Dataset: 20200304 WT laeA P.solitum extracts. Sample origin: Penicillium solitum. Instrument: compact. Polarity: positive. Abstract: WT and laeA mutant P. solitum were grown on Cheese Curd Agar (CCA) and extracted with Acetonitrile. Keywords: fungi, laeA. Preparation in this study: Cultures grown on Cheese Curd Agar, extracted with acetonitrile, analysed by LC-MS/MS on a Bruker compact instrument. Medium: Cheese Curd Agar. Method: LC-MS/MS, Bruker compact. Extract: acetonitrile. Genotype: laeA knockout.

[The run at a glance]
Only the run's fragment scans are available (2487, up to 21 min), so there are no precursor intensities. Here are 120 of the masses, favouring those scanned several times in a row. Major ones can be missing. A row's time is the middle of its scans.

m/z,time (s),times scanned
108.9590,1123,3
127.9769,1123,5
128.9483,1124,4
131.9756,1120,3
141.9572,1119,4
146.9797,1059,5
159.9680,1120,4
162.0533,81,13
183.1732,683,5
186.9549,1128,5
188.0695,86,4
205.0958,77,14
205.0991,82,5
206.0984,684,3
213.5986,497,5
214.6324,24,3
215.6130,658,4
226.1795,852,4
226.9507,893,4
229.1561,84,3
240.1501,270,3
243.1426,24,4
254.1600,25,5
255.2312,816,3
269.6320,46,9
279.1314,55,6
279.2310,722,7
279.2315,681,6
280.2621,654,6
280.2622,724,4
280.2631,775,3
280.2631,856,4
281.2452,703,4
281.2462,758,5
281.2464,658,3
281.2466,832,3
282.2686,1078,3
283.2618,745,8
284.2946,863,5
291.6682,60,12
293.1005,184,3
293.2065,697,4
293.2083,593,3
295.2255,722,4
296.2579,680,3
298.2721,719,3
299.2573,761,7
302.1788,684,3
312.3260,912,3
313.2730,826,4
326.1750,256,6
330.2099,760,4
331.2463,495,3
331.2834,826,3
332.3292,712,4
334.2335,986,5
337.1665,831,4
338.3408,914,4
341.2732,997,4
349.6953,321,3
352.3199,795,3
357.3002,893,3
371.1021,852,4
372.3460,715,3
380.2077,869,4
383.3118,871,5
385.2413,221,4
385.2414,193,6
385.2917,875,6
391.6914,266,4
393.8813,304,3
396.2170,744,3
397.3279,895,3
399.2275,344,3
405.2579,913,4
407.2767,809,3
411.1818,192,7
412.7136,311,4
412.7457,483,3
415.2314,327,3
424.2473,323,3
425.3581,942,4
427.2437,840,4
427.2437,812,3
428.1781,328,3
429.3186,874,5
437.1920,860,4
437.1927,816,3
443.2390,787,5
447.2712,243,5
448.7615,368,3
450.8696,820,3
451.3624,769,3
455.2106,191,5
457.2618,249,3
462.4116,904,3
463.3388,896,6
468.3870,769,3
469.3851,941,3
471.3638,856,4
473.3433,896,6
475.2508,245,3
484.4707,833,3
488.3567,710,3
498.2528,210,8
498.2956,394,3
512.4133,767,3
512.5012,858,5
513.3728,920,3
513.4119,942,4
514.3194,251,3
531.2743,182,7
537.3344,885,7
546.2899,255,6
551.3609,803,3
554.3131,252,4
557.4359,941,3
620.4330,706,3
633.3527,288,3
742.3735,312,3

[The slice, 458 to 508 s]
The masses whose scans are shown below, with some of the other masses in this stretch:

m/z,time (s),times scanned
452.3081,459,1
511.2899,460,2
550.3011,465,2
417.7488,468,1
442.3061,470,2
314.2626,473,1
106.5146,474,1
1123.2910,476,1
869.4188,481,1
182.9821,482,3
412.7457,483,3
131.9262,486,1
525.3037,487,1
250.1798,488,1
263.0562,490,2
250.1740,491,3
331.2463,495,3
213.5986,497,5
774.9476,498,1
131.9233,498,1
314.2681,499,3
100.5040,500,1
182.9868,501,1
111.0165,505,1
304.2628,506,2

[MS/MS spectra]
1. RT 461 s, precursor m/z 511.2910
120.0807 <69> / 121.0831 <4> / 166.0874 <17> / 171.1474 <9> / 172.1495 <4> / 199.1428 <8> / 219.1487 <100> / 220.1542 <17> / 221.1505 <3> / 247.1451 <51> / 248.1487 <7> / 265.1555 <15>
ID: [M+H]+ of C28H38N4O5; a weak lead is Bilaid A, CC(C)C(NC(=O)C(N)Cc1ccccc1)C(=O)NC(C(=O)NC(Cc1ccccc1)C(=O)O)C(C)C or something close to it. (p = 0.70).
Fragment ions:
265.1555: C14H21N2O3+
247.1451: C14H19N2O2+
219.1487: C13H19N2O+
199.1428: C10H19N2O2+
171.1474: C9H19N2O+
166.0874: C9H12NO2+
120.0807: C8H10N+

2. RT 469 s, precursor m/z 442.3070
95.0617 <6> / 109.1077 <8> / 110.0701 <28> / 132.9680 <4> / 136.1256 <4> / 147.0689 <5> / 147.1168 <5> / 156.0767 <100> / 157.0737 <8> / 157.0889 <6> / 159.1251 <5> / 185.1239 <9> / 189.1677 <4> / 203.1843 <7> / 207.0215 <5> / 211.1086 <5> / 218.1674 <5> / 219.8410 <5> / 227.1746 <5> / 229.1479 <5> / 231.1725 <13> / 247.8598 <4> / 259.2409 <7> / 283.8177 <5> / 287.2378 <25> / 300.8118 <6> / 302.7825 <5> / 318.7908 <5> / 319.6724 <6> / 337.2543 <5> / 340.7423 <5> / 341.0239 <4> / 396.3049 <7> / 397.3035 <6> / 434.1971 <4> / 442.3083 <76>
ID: The ion is C26H40N3O3+. (p = 0.90).
Fragment ions:
442.3083: C26H40N3O3+ precursor
396.3049: C25H38N3O+ (CH2O2 lost)
337.2543: C24H33O+
287.2378: C20H31O+
227.1746: C12H23N2O2+
211.1086: C10H15N2O3+
156.0767: C6H10N3O2+
147.1168: C11H15+
110.0701: C5H8N3+
95.0617: C5H7N2+

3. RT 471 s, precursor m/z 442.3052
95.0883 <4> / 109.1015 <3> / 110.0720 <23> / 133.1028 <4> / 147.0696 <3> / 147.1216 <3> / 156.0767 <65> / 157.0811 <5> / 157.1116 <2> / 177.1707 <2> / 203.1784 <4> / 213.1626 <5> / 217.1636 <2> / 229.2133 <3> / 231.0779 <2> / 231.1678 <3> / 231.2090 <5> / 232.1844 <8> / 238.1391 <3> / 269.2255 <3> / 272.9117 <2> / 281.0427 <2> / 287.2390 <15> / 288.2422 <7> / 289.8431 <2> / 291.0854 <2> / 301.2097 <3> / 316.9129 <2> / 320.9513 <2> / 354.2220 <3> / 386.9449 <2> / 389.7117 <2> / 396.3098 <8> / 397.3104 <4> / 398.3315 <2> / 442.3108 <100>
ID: C26H40N3O3+; most likely C26H39N3O3 as [M+H]+. No structure assigned. (p = 0.73).
Fragment ions:
442.3108: C26H40N3O3+ precursor
287.2390: C20H31O+
231.1678: C11H23N2O3+
213.1626: C16H21+
203.1784: C15H23+
156.0767: C6H10N3O2+
133.1028: C10H13+
110.0720: C5H8N3+
109.1015: C8H13+

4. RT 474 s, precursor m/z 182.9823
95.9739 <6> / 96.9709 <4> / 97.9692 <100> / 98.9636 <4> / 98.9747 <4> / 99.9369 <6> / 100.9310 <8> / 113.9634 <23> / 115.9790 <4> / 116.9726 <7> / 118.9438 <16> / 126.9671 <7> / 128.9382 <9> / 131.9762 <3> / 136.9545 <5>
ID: Likely inorganic or metal-containing ion. (p = 0.80)

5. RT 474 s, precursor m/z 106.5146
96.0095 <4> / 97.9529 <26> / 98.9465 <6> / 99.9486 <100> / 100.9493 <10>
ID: Likely inorganic or metal-containing ion. (p = 0.80)

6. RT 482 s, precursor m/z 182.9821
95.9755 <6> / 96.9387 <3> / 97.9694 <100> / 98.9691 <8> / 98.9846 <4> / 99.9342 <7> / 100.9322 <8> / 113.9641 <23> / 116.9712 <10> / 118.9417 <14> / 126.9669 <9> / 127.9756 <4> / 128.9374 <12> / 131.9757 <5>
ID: Likely inorganic or metal-containing ion. (p = 0.80)

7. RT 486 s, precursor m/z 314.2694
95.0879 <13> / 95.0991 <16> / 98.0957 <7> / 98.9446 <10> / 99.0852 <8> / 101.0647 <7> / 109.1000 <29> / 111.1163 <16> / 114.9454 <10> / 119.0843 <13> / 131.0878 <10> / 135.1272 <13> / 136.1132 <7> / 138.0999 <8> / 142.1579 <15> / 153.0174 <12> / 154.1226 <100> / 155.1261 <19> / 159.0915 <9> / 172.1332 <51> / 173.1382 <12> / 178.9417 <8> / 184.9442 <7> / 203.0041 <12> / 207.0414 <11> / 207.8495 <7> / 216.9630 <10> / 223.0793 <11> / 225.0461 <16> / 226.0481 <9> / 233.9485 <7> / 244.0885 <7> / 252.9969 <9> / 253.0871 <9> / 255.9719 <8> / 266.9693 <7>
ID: Best ion formula, uncertain: C18H36NO3+. (p = 0.87).
Fragment ions:
172.1332: C9H18NO2+
154.1226: C9H16NO+
142.1579: C9H20N+
136.1132: C9H14N+
119.0843: C9H11+
111.1163: C8H15+
109.1000: C8H13+
98.0957: C6H12N+

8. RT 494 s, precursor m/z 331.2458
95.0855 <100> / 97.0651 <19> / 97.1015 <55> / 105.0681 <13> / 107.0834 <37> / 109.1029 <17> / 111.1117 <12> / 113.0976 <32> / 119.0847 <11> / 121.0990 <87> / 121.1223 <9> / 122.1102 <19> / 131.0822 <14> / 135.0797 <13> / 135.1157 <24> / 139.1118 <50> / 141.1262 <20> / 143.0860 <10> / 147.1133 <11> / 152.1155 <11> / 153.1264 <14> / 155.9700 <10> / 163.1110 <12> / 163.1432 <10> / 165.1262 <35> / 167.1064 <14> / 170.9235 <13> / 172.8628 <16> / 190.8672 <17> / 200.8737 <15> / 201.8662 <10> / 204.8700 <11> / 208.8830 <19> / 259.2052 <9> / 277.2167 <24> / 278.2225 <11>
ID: Best ion formula, uncertain: C18H35O5+. A better scan would help confirm this. (p = 0.55).
Fragment ions:
277.2167: C18H29O2+ (3 H2O lost)
259.2052: C18H27O+
167.1064: C10H15O2+
165.1262: C11H17O+
163.1110: C11H15O+
153.1264: C10H17O+
143.0860: C11H11+
141.1262: C9H17O+
139.1118: C9H15O+
135.1157: C10H15+
135.0797: C9H11O+
119.0847: C9H11+
113.0976: C7H13O+
109.1029: C8H13+
105.0681: C8H9+
97.1015: C7H13+
97.0651: C6H9O+
95.0855: C7H11+

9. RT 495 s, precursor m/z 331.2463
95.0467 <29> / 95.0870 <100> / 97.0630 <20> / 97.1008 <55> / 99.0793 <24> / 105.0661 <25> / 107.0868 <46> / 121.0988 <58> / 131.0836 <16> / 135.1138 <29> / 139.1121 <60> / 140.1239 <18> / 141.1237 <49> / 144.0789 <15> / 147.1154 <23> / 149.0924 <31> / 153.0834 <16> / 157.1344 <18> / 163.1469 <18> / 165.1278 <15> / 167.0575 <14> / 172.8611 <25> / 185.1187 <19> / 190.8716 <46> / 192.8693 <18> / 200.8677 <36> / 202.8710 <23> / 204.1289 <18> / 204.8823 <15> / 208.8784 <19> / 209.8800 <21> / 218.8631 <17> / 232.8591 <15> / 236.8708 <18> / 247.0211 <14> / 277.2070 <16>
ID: Best ion formula, uncertain: C18H35O5+. A better scan would help confirm this. Some main peaks are unassigned, so the spectrum may be mixed.

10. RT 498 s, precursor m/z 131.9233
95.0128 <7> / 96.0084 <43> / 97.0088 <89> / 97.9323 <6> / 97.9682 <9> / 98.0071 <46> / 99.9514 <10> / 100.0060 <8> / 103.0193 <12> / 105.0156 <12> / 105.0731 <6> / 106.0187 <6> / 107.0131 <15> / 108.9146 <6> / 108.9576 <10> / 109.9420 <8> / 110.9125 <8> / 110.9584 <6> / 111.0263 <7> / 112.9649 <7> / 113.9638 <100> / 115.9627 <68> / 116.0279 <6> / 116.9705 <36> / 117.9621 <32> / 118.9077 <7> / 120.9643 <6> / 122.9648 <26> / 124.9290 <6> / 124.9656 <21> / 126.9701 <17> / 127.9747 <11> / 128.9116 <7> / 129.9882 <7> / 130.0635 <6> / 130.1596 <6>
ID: Likely inorganic or metal-containing ion. (p = 0.80)

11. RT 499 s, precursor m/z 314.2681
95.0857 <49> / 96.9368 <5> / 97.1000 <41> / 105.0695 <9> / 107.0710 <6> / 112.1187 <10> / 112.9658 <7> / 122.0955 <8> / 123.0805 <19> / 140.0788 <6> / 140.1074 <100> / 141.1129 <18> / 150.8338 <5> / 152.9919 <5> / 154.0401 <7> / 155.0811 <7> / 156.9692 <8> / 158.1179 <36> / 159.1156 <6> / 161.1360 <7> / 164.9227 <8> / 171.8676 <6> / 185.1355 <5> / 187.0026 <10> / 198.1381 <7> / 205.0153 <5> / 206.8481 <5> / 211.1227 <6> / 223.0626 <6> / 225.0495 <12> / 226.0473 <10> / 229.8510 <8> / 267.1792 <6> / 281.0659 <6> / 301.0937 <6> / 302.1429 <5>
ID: Best ion formula, uncertain: C18H36NO3+. (p = 0.87).
Fragment ions:
159.1156: C12H15+
158.1179: C8H16NO2+
140.1074: C8H14NO+
123.0805: C8H11O+
122.0955: C8H12N+
107.0710: C4H11O3+
105.0695: C8H9+
97.1000: C7H13+
95.0857: C7H11+

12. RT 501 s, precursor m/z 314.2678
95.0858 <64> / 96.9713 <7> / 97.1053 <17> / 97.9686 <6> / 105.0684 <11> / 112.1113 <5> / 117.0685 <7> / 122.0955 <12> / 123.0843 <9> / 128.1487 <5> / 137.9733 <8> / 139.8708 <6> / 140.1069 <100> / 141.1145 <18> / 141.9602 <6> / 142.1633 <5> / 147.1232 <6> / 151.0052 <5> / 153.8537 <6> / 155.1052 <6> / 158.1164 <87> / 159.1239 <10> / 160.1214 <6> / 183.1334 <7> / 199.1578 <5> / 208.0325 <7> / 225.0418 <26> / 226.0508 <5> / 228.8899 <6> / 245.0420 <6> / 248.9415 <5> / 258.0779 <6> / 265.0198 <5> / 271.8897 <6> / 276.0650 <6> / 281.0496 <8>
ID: The ion is C18H36NO3+. (p = 0.97).
Fragment ions:
158.1164: C8H16NO2+
155.1052: C9H15O2+
140.1069: C8H14NO+
122.0955: C8H12N+
117.0685: C9H9+
112.1113: C7H14N+
105.0684: C8H9+
95.0858: C7H11+

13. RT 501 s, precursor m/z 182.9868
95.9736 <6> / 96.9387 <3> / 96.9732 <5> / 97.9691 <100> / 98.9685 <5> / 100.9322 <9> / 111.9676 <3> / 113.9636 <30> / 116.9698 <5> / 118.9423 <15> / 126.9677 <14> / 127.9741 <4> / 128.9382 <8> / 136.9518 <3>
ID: Likely inorganic or metal-containing ion. (p = 0.80)

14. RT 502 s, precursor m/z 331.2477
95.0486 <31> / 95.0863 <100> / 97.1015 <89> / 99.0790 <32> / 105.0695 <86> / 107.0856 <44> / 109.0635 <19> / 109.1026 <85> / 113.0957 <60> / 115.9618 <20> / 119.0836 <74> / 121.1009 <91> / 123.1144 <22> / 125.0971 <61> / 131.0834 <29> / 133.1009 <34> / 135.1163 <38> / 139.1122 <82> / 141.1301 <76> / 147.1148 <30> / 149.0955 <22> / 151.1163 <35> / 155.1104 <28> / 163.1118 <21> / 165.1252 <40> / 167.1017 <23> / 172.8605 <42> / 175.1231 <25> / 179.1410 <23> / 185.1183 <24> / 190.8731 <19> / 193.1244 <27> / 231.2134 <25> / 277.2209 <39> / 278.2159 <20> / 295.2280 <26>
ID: C18H35O5+; most likely C18H34O5 as [M+H]+. No structure assigned. (p = 0.91).
Fragment ions:
295.2280: C18H31O3+ (2 H2O lost)
231.2134: C17H27+
185.1183: C10H17O3+
179.1410: C12H19O+
163.1118: C11H15O+
149.0955: C10H13O+
139.1122: C9H15O+
135.1163: C10H15+
133.1009: C10H13+
125.0971: C8H13O+
121.1009: C9H13+
113.0957: C7H13O+
109.1026: C8H13+
109.0635: C7H9O+
107.0856: C8H11+
105.0695: C8H9+
99.0790: C6H11O+
97.1015: C7H13+
95.0863: C7H11+
95.0486: C6H7O+

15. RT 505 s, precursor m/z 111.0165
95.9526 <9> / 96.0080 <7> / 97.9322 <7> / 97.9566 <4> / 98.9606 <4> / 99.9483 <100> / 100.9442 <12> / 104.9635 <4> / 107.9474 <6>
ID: Likely inorganic or metal-containing ion. (p = 0.80)

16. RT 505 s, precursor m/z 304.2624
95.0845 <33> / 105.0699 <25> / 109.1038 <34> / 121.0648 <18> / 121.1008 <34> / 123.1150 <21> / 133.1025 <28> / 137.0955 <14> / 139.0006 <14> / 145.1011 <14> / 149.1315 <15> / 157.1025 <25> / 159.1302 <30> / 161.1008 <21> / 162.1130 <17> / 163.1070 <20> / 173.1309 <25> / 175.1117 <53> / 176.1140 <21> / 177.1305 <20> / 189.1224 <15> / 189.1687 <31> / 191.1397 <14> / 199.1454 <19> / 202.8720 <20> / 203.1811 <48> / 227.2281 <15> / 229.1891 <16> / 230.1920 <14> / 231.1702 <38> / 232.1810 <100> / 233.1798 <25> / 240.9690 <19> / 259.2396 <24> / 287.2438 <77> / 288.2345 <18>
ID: Best ion formula, uncertain: C20H34NO+. Some main peaks are unassigned, so the spectrum may be mixed.

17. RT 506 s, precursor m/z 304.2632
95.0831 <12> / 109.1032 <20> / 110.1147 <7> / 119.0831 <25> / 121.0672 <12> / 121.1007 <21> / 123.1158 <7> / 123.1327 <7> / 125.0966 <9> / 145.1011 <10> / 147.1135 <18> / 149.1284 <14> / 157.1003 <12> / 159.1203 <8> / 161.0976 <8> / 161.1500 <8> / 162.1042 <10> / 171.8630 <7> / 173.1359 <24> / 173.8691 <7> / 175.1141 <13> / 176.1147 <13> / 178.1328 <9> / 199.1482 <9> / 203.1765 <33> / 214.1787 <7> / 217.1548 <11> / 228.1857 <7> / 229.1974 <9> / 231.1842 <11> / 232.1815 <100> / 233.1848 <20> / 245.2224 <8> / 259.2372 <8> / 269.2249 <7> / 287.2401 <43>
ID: Best ion formula, uncertain: C20H34NO+. Some main peaks are unassigned, so the spectrum may be mixed.

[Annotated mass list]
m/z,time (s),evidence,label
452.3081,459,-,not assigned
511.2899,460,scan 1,"tentatively Bilaid A or an isomer, C28H38N4O5 [M+H]+"
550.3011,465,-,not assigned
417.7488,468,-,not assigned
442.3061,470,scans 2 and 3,probably C26H39N3O3 [M+H]+
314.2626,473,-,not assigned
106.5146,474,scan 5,probably an inorganic or metal-containing ion
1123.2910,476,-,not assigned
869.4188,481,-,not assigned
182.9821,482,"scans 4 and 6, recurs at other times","probably an inorganic or metal-containing ion (perhaps background, or a peak's tail)"
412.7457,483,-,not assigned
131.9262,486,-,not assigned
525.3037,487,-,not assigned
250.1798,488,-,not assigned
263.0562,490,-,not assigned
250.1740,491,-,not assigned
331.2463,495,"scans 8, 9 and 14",probably C18H34O5 [M+H]+
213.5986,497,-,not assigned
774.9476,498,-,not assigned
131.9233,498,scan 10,probably an inorganic or metal-containing ion
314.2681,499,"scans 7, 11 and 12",tentatively C18H36NO3+
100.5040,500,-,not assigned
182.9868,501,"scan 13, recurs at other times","probably an inorganic or metal-containing ion (perhaps background, or a peak's tail)"
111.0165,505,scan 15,probably an inorganic or metal-containing ion
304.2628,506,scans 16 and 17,tentatively C20H34NO+ (the spectrum may be mixed)